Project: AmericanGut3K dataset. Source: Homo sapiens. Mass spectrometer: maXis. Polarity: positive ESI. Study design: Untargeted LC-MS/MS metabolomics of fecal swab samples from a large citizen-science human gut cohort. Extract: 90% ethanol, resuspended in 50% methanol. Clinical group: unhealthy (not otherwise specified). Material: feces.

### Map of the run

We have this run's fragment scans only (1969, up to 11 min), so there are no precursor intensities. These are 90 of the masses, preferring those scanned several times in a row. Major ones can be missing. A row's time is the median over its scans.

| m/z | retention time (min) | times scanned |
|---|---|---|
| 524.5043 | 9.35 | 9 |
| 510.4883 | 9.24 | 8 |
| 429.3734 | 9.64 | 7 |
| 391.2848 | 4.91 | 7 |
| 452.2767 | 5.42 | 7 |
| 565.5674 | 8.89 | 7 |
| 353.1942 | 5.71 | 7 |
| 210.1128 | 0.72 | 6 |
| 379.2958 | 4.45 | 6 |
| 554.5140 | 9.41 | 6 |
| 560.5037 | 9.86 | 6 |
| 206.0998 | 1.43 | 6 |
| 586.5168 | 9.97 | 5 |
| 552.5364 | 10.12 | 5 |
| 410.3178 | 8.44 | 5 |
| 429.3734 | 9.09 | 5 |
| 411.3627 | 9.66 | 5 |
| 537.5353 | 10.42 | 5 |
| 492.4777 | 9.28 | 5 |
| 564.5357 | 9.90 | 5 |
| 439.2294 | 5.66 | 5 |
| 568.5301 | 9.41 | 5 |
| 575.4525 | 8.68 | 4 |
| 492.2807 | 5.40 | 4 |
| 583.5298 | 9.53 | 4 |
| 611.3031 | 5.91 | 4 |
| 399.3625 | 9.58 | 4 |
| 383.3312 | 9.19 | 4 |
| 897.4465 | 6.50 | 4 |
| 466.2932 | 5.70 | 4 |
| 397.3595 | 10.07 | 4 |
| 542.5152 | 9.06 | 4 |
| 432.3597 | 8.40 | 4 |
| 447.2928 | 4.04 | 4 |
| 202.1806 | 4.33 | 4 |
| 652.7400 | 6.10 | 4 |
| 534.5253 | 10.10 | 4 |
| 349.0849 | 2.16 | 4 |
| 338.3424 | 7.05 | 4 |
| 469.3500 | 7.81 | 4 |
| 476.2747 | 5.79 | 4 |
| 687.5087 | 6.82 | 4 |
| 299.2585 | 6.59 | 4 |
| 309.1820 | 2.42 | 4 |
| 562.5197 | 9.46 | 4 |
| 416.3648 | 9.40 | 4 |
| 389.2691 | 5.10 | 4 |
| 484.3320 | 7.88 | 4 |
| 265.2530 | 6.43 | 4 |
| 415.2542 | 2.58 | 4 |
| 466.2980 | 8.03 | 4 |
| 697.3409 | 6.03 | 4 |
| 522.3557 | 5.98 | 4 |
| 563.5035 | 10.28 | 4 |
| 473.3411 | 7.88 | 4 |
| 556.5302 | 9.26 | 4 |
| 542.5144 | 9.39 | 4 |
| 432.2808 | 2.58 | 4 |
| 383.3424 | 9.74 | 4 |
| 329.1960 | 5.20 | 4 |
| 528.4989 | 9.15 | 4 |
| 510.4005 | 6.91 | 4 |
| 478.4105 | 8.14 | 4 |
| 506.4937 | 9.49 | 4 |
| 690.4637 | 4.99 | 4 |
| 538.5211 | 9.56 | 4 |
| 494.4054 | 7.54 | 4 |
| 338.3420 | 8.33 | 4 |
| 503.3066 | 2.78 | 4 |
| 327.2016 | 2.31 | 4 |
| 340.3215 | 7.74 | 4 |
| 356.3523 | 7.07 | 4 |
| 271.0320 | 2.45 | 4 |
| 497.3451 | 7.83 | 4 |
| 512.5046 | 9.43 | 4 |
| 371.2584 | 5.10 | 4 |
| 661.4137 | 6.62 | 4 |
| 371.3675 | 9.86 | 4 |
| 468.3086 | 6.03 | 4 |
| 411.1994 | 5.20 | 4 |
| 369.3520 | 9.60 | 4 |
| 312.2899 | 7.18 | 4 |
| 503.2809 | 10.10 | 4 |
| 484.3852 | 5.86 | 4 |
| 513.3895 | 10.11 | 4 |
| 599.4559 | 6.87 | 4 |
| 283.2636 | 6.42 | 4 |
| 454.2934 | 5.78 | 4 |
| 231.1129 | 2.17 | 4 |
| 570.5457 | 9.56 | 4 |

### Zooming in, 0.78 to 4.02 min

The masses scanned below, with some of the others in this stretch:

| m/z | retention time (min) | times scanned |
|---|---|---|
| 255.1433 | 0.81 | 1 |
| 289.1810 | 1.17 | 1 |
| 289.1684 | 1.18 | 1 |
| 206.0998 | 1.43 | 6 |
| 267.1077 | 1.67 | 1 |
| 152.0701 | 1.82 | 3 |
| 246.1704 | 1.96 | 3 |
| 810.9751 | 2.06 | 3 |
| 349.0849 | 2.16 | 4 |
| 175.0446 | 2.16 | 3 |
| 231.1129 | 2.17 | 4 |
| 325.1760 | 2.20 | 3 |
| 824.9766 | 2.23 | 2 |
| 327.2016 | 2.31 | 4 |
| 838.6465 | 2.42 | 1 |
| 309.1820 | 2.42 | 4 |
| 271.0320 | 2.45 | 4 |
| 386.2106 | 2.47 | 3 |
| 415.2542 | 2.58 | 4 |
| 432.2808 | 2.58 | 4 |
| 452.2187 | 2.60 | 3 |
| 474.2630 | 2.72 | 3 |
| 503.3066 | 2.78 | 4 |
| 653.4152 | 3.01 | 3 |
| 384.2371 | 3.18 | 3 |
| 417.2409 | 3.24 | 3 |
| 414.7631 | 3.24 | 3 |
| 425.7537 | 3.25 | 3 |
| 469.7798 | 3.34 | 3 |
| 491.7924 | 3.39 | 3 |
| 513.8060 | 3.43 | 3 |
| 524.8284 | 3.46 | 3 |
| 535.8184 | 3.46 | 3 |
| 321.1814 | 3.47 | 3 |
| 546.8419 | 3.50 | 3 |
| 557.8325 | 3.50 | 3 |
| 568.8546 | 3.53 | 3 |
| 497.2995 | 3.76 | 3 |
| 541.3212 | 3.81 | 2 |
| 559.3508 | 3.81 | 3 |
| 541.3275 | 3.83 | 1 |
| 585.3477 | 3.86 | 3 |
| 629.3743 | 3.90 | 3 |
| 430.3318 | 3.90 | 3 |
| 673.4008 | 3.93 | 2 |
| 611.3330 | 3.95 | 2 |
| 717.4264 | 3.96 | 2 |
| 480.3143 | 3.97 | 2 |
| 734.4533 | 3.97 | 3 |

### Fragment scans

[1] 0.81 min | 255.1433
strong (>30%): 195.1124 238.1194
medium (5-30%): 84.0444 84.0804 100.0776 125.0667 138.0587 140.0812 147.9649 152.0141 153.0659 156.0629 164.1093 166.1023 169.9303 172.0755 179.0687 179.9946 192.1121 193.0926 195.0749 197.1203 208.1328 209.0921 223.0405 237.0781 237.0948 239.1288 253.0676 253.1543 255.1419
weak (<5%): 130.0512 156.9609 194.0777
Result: Low-mass fragments fit 153.0659 C7H9N2O2+, 84.0804 C5H10N+, 84.0444 C4H6NO+. No confident formula. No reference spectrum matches.

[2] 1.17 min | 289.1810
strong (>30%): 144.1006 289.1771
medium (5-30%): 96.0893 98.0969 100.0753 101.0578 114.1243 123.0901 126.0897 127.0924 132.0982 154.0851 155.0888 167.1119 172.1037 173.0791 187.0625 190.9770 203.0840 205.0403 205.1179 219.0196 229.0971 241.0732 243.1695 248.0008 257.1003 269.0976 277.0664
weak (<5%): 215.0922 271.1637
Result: Low-mass fragments fit 98.0969 C6H12N+. No confident formula. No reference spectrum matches.

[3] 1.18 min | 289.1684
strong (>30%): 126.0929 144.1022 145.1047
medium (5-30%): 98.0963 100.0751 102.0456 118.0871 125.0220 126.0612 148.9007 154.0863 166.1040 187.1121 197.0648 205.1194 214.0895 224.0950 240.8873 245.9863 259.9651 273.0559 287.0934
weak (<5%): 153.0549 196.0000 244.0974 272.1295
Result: Low-mass fragments fit 154.0863 C8H12NO2+, 144.1022 C7H14NO2+, 98.0963 C6H12N+. No confident formula. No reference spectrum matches.

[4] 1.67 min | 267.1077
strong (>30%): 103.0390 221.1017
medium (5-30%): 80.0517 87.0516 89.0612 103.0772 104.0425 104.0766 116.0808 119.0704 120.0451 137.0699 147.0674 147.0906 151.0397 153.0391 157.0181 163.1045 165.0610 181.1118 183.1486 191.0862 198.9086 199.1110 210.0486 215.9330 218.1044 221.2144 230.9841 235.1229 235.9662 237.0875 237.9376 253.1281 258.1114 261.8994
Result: Losses from the precursor: CH2O2 to 221.1017. Ion formula probably C10H19O8+. Estimated probability 0.84.
Candidates for C10H18O8 [M+H]+, with the chance of each:
7% COC(=O)OCCOCCOCCOC(=O)OC
6% O=C(COCCOCC(=O)OCCO)OCCO
87% something else

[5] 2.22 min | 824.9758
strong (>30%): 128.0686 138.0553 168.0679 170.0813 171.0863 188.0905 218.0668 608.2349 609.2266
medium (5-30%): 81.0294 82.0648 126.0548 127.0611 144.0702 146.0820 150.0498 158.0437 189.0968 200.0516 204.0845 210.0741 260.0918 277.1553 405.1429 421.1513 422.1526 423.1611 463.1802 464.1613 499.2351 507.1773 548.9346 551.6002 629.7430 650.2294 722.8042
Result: Low-mass fragments fit 170.0813 C8H12NO3+, 138.0553 C7H8NO2+, 126.0548 C6H8NO2+, 82.0648 C5H8N+. No confident formula. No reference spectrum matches.

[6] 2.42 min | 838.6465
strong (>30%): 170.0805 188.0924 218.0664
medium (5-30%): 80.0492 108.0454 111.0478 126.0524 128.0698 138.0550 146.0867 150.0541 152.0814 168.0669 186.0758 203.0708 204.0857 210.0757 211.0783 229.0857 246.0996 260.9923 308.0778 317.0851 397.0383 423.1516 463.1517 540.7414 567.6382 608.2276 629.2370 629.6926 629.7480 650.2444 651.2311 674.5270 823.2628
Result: Low-mass fragments fit 138.0550 C7H8NO2+, 80.0492 C5H6N+. No confident formula. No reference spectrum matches.

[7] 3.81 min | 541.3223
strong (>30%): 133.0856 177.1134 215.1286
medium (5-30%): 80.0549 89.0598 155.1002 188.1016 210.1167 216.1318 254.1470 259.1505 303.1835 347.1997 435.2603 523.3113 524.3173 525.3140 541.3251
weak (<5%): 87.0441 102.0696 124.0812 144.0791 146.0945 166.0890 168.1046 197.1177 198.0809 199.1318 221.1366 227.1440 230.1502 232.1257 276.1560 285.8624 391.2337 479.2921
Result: Losses from the precursor: H2O to 523.3113. Likely formula C25H48O12 ([M+H]+, ion C25H49O12+). This scan alone may not settle the call. Estimated probability 0.90.
Candidates for C25H48O12 [M+H]+, with the chance of each:
15% O=C(O)CCCCCCCC(=O)OCCOCCOCCOCCOCCOCCOCCOCCO (in silico)
85% something else

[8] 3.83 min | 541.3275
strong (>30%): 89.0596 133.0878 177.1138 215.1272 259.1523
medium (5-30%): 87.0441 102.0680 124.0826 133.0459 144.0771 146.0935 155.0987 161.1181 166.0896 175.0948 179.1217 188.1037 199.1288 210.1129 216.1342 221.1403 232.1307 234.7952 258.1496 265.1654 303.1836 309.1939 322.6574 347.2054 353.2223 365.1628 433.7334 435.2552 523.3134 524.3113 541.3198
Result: Low-mass fragments fit 144.0771 C5H10N3O2+, 89.0596 C4H9O2+, 87.0441 C4H7O2+. Possible markers: 89.0596 (polyethylene glycol unit). No confident formula. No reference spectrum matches.

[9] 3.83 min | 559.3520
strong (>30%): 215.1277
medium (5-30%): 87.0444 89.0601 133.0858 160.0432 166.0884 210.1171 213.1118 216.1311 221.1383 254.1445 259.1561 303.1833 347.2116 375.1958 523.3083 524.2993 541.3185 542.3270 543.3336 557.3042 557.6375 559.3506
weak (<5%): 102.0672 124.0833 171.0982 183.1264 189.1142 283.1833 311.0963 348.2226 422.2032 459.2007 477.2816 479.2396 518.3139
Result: Losses from the precursor: NH3 to 542.3270. Low-mass fragments fit 133.0858 C6H13O3+, 89.0601 C4H9O2+, 87.0444 C4H7O2+. Possible markers: 133.0858 (polyethylene glycol unit), 89.0601 (polyethylene glycol unit). No confident formula. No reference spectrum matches.

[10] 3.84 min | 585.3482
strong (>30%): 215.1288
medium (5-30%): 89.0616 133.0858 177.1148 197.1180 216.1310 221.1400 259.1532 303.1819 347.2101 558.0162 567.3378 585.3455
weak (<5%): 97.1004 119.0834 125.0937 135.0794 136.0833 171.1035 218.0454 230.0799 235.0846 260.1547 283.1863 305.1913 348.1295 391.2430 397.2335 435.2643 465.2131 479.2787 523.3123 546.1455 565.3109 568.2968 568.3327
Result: Losses from the precursor: H2O to 567.3378. Likely formula C27H52O13 ([M+H]+, ion C27H53O13+). This scan alone may not settle the call. Estimated probability 0.77.
Candidates for C27H52O13 [M+H]+, with the chance of each:
35% C#CCOCCOCCOCCOCCOCCOCCOCCOCCOCCOCCOCCOCCO
65% something else

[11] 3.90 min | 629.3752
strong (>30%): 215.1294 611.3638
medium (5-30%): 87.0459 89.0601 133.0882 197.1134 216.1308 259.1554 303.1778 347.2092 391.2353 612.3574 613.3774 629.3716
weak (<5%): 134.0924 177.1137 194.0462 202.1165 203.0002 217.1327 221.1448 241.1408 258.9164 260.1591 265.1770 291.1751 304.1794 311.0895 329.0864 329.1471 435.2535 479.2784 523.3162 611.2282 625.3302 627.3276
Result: Losses from the precursor: H2O to 611.3638. Ion formula probably C29H57O14+. This scan alone may not settle the call.

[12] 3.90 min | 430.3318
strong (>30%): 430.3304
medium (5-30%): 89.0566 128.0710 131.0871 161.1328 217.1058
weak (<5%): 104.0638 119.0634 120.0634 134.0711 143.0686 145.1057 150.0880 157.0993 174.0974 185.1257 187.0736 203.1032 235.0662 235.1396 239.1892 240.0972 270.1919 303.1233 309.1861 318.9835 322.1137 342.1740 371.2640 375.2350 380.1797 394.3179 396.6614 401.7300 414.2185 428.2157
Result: The ion is C27H44NO3+.

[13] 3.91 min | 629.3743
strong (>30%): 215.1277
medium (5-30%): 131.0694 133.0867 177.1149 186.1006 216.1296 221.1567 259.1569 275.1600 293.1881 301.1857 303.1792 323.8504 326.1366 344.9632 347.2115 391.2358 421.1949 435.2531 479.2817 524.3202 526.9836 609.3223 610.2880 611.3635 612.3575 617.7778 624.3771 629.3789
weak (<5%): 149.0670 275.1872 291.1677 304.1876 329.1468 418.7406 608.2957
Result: Losses from the precursor: H2O to 611.3635. Likely formula C29H56O14 ([M+H]+, ion C29H57O14+). This scan alone may not settle the call. Estimated probability 0.73.
Candidates for C29H56O14 [M+H]+, with the chance of each:
27% C#CCOCCOCCOCCOCCOCCOCCOCCOCCOCCOCCOCCOCCOCCO
73% something else

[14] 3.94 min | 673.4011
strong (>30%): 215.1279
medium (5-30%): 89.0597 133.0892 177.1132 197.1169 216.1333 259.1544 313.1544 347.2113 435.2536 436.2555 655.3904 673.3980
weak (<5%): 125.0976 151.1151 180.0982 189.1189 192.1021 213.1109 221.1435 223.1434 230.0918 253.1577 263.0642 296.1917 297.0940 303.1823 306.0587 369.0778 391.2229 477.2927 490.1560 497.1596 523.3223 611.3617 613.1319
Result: Losses from the precursor: H2O to 655.3904. Ion formula probably C31H61O15+. This scan alone may not settle the call. Estimated probability 0.80.

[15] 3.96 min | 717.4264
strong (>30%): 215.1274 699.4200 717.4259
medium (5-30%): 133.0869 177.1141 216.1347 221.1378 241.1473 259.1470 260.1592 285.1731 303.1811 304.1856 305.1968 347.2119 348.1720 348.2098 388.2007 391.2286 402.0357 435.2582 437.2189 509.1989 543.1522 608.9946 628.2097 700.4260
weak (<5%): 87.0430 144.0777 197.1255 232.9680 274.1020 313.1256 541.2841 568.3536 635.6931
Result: Likely formula C33H64O16 ([M+H]+, ion C33H65O16+). This scan alone may not settle the call. Estimated probability 0.89.
Candidates for C33H64O16 [M+H]+, with the chance of each:
7% O=C(O)CCCCCCCC(=O)OCCOCCOCCOCCOCCOCCOCCOCCOCCOCCOCCOCCO (in silico)
3% O=C(CCCCCCCC(=O)OCCOCCOCCOCCOCCOCCO)OCCOCCOCCOCCOCCOCCO (in silico)
90% something else

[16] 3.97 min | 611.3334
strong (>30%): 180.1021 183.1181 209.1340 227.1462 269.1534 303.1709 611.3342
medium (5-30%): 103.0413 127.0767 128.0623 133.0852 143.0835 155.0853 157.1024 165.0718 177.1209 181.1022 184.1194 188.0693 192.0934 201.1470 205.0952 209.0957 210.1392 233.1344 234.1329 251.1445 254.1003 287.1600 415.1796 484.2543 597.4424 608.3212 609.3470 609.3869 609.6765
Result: Low-mass fragments fit 155.0853 C12H11+. No confident formula. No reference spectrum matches.

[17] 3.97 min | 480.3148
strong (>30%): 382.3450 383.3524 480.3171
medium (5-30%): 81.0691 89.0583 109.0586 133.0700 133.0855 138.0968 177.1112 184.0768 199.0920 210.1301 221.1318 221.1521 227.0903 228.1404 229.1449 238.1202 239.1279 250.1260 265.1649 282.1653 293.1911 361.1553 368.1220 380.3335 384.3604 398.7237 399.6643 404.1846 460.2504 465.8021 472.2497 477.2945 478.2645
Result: Ion formula probably C27H46NO4S+. This scan alone may not settle the call.

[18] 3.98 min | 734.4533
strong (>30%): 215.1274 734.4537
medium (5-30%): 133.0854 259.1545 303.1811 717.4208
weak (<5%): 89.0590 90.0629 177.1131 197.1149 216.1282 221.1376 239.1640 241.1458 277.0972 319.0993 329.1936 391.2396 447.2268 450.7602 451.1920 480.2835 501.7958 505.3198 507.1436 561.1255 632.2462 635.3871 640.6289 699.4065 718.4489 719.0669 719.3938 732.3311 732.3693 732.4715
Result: Comes out with scan 15, and together they fit one molecule, C33H64O16, as [M+H]+ there and [M+NH4]+ here. That would make the ion C33H68NO16+.
Candidates for C33H64O16 [M+NH4]+, with the chance of each:
19% O=C(O)CCCCCCCC(=O)OCCOCCOCCOCCOCCOCCOCCOCCOCCOCCOCCOCCO (in silico)
81% something else

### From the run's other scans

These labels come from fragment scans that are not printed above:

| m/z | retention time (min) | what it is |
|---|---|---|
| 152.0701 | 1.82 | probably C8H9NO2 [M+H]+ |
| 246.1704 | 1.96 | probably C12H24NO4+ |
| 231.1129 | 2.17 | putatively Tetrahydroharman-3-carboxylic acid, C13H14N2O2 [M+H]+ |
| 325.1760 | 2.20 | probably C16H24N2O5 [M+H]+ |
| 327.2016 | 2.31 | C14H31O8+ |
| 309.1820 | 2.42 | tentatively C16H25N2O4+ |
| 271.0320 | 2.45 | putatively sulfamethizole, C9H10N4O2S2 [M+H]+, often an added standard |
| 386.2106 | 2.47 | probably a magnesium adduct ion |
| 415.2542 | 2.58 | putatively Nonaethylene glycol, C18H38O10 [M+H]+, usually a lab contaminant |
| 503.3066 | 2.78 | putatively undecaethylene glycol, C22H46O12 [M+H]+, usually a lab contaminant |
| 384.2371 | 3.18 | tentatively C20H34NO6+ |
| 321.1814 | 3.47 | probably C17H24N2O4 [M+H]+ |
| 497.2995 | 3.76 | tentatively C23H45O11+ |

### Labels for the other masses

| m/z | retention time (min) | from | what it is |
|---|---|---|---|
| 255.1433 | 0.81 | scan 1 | unlabelled |
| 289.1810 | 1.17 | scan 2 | unlabelled |
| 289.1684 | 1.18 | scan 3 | unlabelled |
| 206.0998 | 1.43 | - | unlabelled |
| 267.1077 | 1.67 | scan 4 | tentatively C10H19O8+ |
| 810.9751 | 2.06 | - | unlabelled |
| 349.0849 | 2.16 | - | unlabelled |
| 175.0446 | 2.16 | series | likely an ethoxylated polymer, in a series 44.026 Da apart in neutral mass |
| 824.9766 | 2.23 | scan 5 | unlabelled |
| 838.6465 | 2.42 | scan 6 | unlabelled |
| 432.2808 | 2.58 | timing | probably [M+NH4]+ of the molecule that gives 415.2542 (putatively Nonaethylene glycol), usually a lab contaminant |
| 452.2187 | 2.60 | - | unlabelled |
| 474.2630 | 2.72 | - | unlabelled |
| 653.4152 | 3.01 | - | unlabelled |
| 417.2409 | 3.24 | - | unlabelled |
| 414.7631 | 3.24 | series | likely an ethoxylated polymer, in a series 44.026 Da apart in neutral mass |
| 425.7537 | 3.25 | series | likely an ethoxylated polymer, in a series 44.026 Da apart in neutral mass |
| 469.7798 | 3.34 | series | likely an ethoxylated polymer, in a series 44.026 Da apart in neutral mass |
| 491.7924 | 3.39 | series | likely an ethoxylated polymer, in a series 44.026 Da apart in neutral mass |
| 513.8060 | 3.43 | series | likely an ethoxylated polymer, in a series 44.026 Da apart in neutral mass |
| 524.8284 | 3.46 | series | likely an ethoxylated polymer, in a series 44.026 Da apart in neutral mass |
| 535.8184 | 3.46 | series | likely an ethoxylated polymer, in a series 44.026 Da apart in neutral mass |
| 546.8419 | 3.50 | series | likely an ethoxylated polymer, in a series 44.026 Da apart in neutral mass |
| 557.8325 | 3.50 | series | likely an ethoxylated polymer, in a series 44.026 Da apart in neutral mass |
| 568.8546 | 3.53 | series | likely an ethoxylated polymer, in a series 44.026 Da apart in neutral mass |
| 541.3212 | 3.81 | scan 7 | probably C25H48O12 [M+H]+, in a PEG-type series, so probably a contaminant |
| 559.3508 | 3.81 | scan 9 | unlabelled |
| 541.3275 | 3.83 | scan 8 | unlabelled |
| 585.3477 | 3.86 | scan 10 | probably C27H52O13 [M+H]+, in a PEG-type series, so probably a contaminant |
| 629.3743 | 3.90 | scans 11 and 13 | probably C29H56O14 [M+H]+, in a PEG-type series, so probably a contaminant |
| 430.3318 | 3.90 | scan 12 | probably C27H44NO3+ |
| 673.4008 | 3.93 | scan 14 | tentatively C31H61O15+, in a PEG-type series, so probably a contaminant |
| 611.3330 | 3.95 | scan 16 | unlabelled |
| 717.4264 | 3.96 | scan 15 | probably C33H64O16 [M+H]+, in a PEG-type series, so probably a contaminant |
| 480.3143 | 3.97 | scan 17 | tentatively C27H46NO4S+ |
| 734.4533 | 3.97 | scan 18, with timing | probably [M+NH4]+ of the molecule that gives 717.4264 (C33H64O16), in a PEG-type series, so probably a contaminant |

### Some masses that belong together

- At 2.58 min, 2 masses probably come from one molecule, putatively Nonaethylene glycol (C18H38O10), usually a lab contaminant: 415.2542 [M+H]+ and 432.2808 [M+NH4]+.
- At 3.96 min, 2 masses probably come from one molecule, C33H64O16, in a PEG-type series, so probably a contaminant: 717.4264 [M+H]+ and 734.4533 [M+NH4]+.